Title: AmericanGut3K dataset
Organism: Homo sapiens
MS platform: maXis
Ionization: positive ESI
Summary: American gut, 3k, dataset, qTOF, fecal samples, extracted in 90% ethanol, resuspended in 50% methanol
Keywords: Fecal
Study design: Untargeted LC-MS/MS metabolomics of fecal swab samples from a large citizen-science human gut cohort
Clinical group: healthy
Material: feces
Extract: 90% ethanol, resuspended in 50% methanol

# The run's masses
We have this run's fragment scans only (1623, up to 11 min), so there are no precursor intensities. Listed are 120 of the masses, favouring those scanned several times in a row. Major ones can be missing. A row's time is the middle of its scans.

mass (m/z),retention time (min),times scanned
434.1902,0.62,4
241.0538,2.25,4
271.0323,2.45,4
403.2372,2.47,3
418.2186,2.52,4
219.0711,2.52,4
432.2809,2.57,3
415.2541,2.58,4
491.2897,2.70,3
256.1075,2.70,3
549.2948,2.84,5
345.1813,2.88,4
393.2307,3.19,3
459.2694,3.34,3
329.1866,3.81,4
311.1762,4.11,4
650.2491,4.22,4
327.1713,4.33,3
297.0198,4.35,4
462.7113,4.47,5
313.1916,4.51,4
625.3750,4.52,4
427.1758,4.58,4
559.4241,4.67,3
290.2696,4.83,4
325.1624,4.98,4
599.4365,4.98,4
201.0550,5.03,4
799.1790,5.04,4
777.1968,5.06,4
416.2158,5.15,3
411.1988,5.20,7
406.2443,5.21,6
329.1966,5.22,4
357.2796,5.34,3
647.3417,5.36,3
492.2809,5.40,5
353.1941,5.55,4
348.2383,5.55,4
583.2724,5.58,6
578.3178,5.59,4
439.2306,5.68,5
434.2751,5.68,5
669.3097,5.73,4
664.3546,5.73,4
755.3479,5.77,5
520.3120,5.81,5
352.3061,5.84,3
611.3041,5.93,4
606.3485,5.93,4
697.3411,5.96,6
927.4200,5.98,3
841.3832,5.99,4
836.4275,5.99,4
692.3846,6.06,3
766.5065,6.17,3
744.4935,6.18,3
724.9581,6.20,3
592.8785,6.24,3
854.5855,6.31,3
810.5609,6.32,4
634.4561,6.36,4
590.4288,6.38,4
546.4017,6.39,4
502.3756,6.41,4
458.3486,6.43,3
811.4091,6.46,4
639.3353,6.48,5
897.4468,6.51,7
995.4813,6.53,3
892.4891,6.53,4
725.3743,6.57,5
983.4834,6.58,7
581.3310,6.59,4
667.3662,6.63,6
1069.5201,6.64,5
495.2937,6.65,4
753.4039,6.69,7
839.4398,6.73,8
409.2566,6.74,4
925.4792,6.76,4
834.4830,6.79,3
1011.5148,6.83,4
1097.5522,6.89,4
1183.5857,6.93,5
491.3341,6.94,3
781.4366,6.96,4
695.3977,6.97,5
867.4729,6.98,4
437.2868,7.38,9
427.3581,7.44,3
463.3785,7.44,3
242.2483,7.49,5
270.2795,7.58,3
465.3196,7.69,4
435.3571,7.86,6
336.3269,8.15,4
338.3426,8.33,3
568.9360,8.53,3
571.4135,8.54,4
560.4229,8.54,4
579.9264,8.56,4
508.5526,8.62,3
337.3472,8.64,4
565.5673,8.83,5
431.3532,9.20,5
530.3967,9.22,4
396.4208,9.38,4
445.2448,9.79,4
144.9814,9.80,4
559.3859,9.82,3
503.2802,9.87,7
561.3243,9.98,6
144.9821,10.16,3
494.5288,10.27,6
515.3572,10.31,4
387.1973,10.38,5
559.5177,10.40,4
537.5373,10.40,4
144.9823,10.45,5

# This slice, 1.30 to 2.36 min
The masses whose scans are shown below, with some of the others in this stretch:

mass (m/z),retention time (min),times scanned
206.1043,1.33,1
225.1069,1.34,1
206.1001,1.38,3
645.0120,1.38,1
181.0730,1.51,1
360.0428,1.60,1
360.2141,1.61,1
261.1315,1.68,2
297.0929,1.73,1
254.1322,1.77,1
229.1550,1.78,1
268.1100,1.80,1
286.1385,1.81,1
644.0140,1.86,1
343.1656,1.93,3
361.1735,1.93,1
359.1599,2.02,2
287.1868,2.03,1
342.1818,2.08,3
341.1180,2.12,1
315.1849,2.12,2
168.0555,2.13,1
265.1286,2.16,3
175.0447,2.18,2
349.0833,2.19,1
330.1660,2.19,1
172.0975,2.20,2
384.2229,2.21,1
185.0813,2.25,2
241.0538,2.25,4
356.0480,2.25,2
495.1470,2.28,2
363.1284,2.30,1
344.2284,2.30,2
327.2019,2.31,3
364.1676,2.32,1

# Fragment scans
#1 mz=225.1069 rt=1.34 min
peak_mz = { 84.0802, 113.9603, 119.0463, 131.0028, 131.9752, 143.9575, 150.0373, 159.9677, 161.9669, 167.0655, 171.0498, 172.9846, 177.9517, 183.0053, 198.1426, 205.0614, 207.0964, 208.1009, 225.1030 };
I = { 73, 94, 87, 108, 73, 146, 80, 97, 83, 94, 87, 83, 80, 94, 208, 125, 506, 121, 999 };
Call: Losses from the precursor: H2O to 207.0964. By mass alone: 84.0802 C5H10N+.

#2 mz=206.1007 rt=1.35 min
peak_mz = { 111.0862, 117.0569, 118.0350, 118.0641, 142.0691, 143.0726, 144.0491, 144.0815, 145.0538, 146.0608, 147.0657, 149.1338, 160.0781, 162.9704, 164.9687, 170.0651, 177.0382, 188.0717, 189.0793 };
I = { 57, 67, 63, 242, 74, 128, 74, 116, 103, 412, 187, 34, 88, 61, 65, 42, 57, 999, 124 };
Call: By mass alone: 144.0815 C10H10N+, 118.0641 C8H8N+.

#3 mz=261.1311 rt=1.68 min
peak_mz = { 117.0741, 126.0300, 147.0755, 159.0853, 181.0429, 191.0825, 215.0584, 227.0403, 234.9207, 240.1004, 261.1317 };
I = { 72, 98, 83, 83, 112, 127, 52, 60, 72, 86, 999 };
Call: Best ion formula, uncertain: C10H22NaO6+. This ion alone may not settle the call.

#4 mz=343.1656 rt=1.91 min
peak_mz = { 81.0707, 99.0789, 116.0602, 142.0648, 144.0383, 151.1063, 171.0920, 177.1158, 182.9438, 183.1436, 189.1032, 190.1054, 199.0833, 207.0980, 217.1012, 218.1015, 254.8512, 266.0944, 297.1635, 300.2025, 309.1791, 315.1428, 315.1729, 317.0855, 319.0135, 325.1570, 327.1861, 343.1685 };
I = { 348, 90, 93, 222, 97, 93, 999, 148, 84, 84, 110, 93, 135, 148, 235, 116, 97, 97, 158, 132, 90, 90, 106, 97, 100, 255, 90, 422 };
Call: Likely formula C19H22N2O4 ([M+H]+, ion C19H23N2O4+). This scan alone may not settle the call. (p = 0.88).
Peaks:
81.0707 C6H9+
142.0648 C10H8N+
171.0920 C11H11N2+
199.0833 C9H13NO4+•
217.1012 C17H13+
343.1685 C19H23N2O4+ (precursor)
Candidates for C19H22N2O4 [M+H]+, with the chance of each:
Cc1cc(CO)c2cccc(NC(=O)C3CCCCC3C(=O)O)c2n1 (0.31)
Cc1c(NC(=O)C2CC=CCC2C(=O)O)cccc1N1CCCC1=O (0.03)
none of these (0.66)

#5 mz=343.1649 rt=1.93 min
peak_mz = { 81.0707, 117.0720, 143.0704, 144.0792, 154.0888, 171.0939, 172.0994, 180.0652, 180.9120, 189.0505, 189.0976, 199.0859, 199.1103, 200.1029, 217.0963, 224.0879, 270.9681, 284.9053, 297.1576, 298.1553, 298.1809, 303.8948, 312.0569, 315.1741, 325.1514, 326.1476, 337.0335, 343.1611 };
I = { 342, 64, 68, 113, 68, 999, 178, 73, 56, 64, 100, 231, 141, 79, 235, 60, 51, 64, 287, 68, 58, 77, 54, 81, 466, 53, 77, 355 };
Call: Likely formula C19H22N2O4 ([M+H]+, ion C19H23N2O4+).

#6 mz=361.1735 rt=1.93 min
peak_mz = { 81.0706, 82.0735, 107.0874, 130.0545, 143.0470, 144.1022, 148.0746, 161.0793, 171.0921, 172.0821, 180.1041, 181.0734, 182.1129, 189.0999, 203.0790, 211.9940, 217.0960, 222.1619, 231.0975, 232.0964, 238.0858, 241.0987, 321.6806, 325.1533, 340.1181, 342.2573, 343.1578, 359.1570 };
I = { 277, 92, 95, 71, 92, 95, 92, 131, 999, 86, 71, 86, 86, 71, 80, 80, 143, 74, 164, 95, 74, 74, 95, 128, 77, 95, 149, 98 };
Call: Losses from the precursor: 2 H2O to 325.1533. By mass alone: 144.1022 C7H14NO2+, 81.0706 C6H9+.

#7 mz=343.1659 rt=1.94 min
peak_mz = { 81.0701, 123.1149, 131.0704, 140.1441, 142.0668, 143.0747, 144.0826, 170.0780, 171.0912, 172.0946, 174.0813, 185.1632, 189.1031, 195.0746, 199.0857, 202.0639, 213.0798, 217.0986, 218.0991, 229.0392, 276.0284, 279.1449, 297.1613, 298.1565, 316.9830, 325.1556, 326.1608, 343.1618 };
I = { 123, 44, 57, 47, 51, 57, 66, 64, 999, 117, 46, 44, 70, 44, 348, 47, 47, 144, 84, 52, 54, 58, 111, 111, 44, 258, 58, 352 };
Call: Likely formula C19H22N2O4 ([M+H]+, ion C19H23N2O4+). (p = 0.85).
Peaks:
81.0701 C6H9+
131.0704 C6H11O3+
171.0912 C11H11N2+
199.0857 C12H11N2O+
325.1556 C19H21N2O3+
343.1618 C19H23N2O4+ (precursor)
Candidates for C19H22N2O4 [M+H]+, with the chance of each:
Cc1cc(CO)c2cccc(NC(=O)C3CCCCC3C(=O)O)c2n1 (0.37)
none of these (0.63)

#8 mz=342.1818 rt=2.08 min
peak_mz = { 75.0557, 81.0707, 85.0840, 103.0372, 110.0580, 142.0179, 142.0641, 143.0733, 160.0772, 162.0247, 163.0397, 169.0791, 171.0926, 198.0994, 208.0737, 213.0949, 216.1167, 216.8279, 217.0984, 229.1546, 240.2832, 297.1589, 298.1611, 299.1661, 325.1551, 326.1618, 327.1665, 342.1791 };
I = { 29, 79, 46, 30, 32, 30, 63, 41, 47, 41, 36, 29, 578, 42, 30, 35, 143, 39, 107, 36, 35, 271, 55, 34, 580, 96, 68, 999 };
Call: Losses from the precursor: NH3 to 325.1551, CH3NO to 297.1589. By mass alone: 142.0641 C10H8N+, 81.0707 C6H9+, 75.0557 C2H7N2O+.

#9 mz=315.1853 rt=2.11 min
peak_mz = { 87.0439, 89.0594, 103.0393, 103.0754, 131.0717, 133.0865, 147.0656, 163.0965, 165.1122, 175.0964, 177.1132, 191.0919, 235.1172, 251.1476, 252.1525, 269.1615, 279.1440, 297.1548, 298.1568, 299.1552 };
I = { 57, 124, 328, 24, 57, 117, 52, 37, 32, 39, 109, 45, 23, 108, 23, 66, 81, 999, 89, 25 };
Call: Probably not a sample metabolite as such: magnesium adduct ion, MgC15H31O3S+. (p = 0.50)

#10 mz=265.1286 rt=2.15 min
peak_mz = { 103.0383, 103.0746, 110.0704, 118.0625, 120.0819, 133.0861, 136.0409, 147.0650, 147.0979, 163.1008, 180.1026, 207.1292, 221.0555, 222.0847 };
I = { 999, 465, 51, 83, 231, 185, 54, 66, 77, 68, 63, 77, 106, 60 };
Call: Losses from the precursor: C6H10O5 to 103.0746. By mass alone: 110.0704 C5H8N3+, 103.0383 C4H7O3+. Ranked ion formulas (unconfirmed): C11H21O7+ 0.49; C12H17N4O3+ 0.09.

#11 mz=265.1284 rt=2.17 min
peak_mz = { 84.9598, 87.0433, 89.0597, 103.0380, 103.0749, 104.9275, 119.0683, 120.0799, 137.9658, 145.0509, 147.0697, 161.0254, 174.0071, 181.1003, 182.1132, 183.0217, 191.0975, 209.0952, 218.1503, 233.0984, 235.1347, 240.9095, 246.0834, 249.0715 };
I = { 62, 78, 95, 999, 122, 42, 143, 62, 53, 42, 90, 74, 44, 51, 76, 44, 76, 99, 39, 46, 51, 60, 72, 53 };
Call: Likely formula C11H20O7 ([M+H]+, ion C11H21O7+). (p = 0.72).
Peaks:
87.0433 C4H7O2+
89.0597 C4H9O2+
103.0380 C4H7O3+
103.0749 C5H11O2+

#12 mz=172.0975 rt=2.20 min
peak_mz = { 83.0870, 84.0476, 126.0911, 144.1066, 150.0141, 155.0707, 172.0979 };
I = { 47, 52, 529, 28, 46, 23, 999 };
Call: Likely formula C8H13NO3 ([M+H]+, ion C8H14NO3+). (p = 0.97).
Peaks:
126.0911 C7H12NO+
155.0707 C8H11O3+
172.0979 C8H14NO3+ (precursor)

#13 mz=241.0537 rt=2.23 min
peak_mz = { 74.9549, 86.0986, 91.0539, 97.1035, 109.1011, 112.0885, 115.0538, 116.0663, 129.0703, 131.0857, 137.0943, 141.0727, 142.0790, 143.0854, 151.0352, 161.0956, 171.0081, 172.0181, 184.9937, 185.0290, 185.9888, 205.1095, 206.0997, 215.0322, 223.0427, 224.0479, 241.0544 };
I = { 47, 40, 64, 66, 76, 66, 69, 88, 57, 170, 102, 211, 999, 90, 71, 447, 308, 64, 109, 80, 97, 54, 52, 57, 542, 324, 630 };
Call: Losses from the precursor: H2O to 223.0427, SO3 to 161.0956. By mass alone: 143.0854 C11H11+, 131.0857 C10H11+, 129.0703 C10H9+, 115.0538 C9H7+, 91.0539 C7H7+.

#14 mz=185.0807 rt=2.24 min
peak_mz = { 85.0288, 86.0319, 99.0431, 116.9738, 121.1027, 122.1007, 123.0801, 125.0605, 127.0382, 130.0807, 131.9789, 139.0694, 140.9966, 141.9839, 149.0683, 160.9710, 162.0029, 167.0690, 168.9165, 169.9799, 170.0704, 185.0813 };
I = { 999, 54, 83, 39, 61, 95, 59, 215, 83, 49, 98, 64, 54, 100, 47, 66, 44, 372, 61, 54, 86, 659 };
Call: Likely formula C9H12O4 ([M+H]+, ion C9H13O4+). (p = 0.93).
Peaks:
85.0288 C4H5O2+
99.0431 C5H7O2+
123.0801 C8H11O+
125.0605 C7H9O2+
127.0382 C6H7O3+
167.0690 C9H11O3+
185.0813 C9H13O4+ (precursor)
Candidates for C9H12O4 [M+H]+, with the chance of each:
2-(2,6-dimethyl-4-oxo-3H-pyran-2-yl)acetic acid, CC1=CC(=O)CC(C)(CC(=O)O)O1 (0.26)
methyl 2,6-dimethyl-4-oxo-3H-pyran-2-carboxylate, COC(=O)C1(C)CC(=O)C=C(C)O1 (0.10)
2,6-dimethyl-2-(2-oxopropyl)-1,3-dioxin-4-one, CC(=O)CC1(C)OC(=O)C=C(C)O1 (0.08)
none of these (0.56)

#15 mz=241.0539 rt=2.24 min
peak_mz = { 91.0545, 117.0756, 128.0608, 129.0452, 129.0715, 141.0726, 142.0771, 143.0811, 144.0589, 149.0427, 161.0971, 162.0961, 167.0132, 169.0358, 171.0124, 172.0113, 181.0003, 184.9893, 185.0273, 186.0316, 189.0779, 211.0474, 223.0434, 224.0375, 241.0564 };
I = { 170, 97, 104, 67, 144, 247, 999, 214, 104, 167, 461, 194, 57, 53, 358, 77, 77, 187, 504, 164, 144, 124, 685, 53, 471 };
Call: Losses from the precursor: H2O to 223.0434, SO3 to 161.0971. By mass alone: 91.0545 C7H7+.

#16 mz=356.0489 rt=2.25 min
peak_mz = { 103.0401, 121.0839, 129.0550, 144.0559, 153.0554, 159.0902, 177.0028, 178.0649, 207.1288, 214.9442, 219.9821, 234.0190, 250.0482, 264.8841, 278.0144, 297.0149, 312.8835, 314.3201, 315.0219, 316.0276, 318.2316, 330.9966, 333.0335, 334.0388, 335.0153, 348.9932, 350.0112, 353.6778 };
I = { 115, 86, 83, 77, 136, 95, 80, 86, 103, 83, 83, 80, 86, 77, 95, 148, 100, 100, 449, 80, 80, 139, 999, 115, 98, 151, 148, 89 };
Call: By mass alone: 129.0550 C6H9O3+.

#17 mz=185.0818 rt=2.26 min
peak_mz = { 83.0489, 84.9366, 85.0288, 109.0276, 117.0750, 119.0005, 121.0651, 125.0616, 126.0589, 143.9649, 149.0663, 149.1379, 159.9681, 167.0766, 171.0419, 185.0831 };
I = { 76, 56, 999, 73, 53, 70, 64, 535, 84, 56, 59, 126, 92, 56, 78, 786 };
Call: Losses from the precursor: C2H4O2 to 125.0616. By mass alone: 121.0651 C8H9O+, 85.0288 C4H5O2+.

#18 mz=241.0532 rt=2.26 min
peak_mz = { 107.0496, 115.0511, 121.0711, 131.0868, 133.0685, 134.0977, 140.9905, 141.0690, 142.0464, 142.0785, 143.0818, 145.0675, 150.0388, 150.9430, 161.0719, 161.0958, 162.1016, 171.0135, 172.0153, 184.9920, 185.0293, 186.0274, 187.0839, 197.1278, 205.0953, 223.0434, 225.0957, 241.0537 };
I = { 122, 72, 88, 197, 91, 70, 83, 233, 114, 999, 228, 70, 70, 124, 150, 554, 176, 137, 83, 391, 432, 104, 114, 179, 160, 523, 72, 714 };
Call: Losses from the precursor: H2O to 223.0434, SO3 to 161.0958. By mass alone: 107.0496 C7H7O+.

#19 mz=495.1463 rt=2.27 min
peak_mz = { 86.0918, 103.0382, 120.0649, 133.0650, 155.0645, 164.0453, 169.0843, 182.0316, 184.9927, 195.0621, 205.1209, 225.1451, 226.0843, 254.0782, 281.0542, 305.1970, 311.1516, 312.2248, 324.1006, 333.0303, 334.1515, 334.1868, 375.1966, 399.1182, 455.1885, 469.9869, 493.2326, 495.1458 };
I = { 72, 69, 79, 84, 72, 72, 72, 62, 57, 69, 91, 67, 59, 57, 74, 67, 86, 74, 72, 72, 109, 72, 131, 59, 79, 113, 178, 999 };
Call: By mass alone: 120.0649 C4H10NO3+, 103.0382 C4H7O3+.

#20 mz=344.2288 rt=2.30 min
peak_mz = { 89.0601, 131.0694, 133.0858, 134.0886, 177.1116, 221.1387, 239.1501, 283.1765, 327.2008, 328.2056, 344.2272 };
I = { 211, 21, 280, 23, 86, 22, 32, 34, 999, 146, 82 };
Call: heptaethylene glycol, OCCOCCOCCOCCOCCOCCOCCO; C14H30O8, [M+NH4]+. No standard was run. (p = 0.97). Likely class: Organooxygen compounds.
Peaks:
89.0601 C4H9O2+ (*CCOCCO)
327.2008 C14H31O8+
344.2272 C14H34NO8+ (precursor)
Candidates for C14H30O8 [M+NH4]+, with the chance of each:
heptaethylene glycol, OCCOCCOCCOCCOCCOCCOCCO (0.97)
none of these (0.03)

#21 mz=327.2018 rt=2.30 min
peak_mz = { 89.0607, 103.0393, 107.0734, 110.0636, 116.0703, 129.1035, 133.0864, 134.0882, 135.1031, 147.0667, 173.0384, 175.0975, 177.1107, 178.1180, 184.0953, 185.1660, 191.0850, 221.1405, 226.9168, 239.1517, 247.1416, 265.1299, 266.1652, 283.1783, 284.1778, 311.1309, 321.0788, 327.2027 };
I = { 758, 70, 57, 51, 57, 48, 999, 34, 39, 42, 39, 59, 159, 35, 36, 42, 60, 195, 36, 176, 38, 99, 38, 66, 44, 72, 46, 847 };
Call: Elutes with scan 20, and the two masses fit one molecule, C14H30O8, as [M+NH4]+ there and [M+H]+ here. Likely heptaethylene glycol, OCCOCCOCCOCCOCCOCCOCCO (C14H30O8, [M+H]+). This scan alone may not settle the call. (p = 0.73).
Peaks:
103.0393 C4H7O3+
327.2027 C14H31O8+ (precursor)
Candidates for C14H30O8 [M+H]+, with the chance of each:
heptaethylene glycol, OCCOCCOCCOCCOCCOCCOCCO (0.73)
none of these (0.27)

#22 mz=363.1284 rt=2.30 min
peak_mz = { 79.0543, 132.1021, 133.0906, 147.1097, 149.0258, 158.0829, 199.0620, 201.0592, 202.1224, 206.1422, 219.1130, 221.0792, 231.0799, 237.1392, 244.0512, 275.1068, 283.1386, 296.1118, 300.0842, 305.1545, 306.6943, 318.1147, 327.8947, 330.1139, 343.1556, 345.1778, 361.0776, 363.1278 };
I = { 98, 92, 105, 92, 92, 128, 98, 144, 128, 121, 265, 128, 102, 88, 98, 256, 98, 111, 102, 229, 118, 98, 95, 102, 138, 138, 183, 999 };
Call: By mass alone: 132.1021 C6H14NO2+, 79.0543 C6H7+.

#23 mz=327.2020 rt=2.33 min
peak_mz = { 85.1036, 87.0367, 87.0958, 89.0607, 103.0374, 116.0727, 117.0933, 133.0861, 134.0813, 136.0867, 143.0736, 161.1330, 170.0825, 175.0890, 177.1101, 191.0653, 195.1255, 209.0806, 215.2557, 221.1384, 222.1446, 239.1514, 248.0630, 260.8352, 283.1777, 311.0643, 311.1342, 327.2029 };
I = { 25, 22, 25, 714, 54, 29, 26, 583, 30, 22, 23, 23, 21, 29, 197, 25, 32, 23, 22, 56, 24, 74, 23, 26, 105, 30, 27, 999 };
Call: Appears at about the same time as scan 20, and the two masses fit one molecule, C14H30O8, as [M+NH4]+ there and [M+H]+ here. The ion is then C14H31O8+.

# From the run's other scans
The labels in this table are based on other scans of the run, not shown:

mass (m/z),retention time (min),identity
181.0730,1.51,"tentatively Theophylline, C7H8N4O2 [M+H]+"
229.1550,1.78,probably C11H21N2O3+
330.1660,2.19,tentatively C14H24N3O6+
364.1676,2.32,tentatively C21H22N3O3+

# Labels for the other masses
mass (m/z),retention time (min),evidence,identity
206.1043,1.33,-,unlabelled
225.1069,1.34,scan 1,unlabelled
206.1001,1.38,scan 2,unlabelled
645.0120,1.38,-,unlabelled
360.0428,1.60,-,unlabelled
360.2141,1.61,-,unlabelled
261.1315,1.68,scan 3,tentatively C10H22NaO6+
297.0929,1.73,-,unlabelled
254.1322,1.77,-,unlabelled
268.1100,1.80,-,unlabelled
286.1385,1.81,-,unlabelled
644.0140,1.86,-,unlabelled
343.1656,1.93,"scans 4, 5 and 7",probably C19H22N2O4 [M+H]+
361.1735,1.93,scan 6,unlabelled
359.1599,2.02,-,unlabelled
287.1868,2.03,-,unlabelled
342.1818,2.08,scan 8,unlabelled
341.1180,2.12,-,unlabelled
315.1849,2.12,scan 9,probably a magnesium adduct ion
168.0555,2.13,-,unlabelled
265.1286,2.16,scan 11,probably C11H20O7 [M+H]+
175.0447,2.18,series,"probably an ethoxylated polymer, in a series with steps of C2H4O"
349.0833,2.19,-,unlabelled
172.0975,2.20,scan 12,probably C8H13NO3 [M+H]+
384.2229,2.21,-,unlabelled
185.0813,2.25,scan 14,probably C9H12O4 [M+H]+
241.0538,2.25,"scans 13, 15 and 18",unlabelled
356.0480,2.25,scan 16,unlabelled
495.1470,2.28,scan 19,unlabelled
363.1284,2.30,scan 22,unlabelled
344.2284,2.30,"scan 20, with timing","probably [M+NH4]+ of the molecule that gives 327.2019 (likely heptaethylene glycol), usually a lab contaminant"
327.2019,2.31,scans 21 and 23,"likely heptaethylene glycol, C14H30O8 [M+H]+, usually a lab contaminant"

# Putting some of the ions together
- At 2.31 min, 2 masses probably come from one molecule, likely heptaethylene glycol (C14H30O8), usually a lab contaminant: 327.2019 [M+H]+ and 344.2284 [M+NH4]+.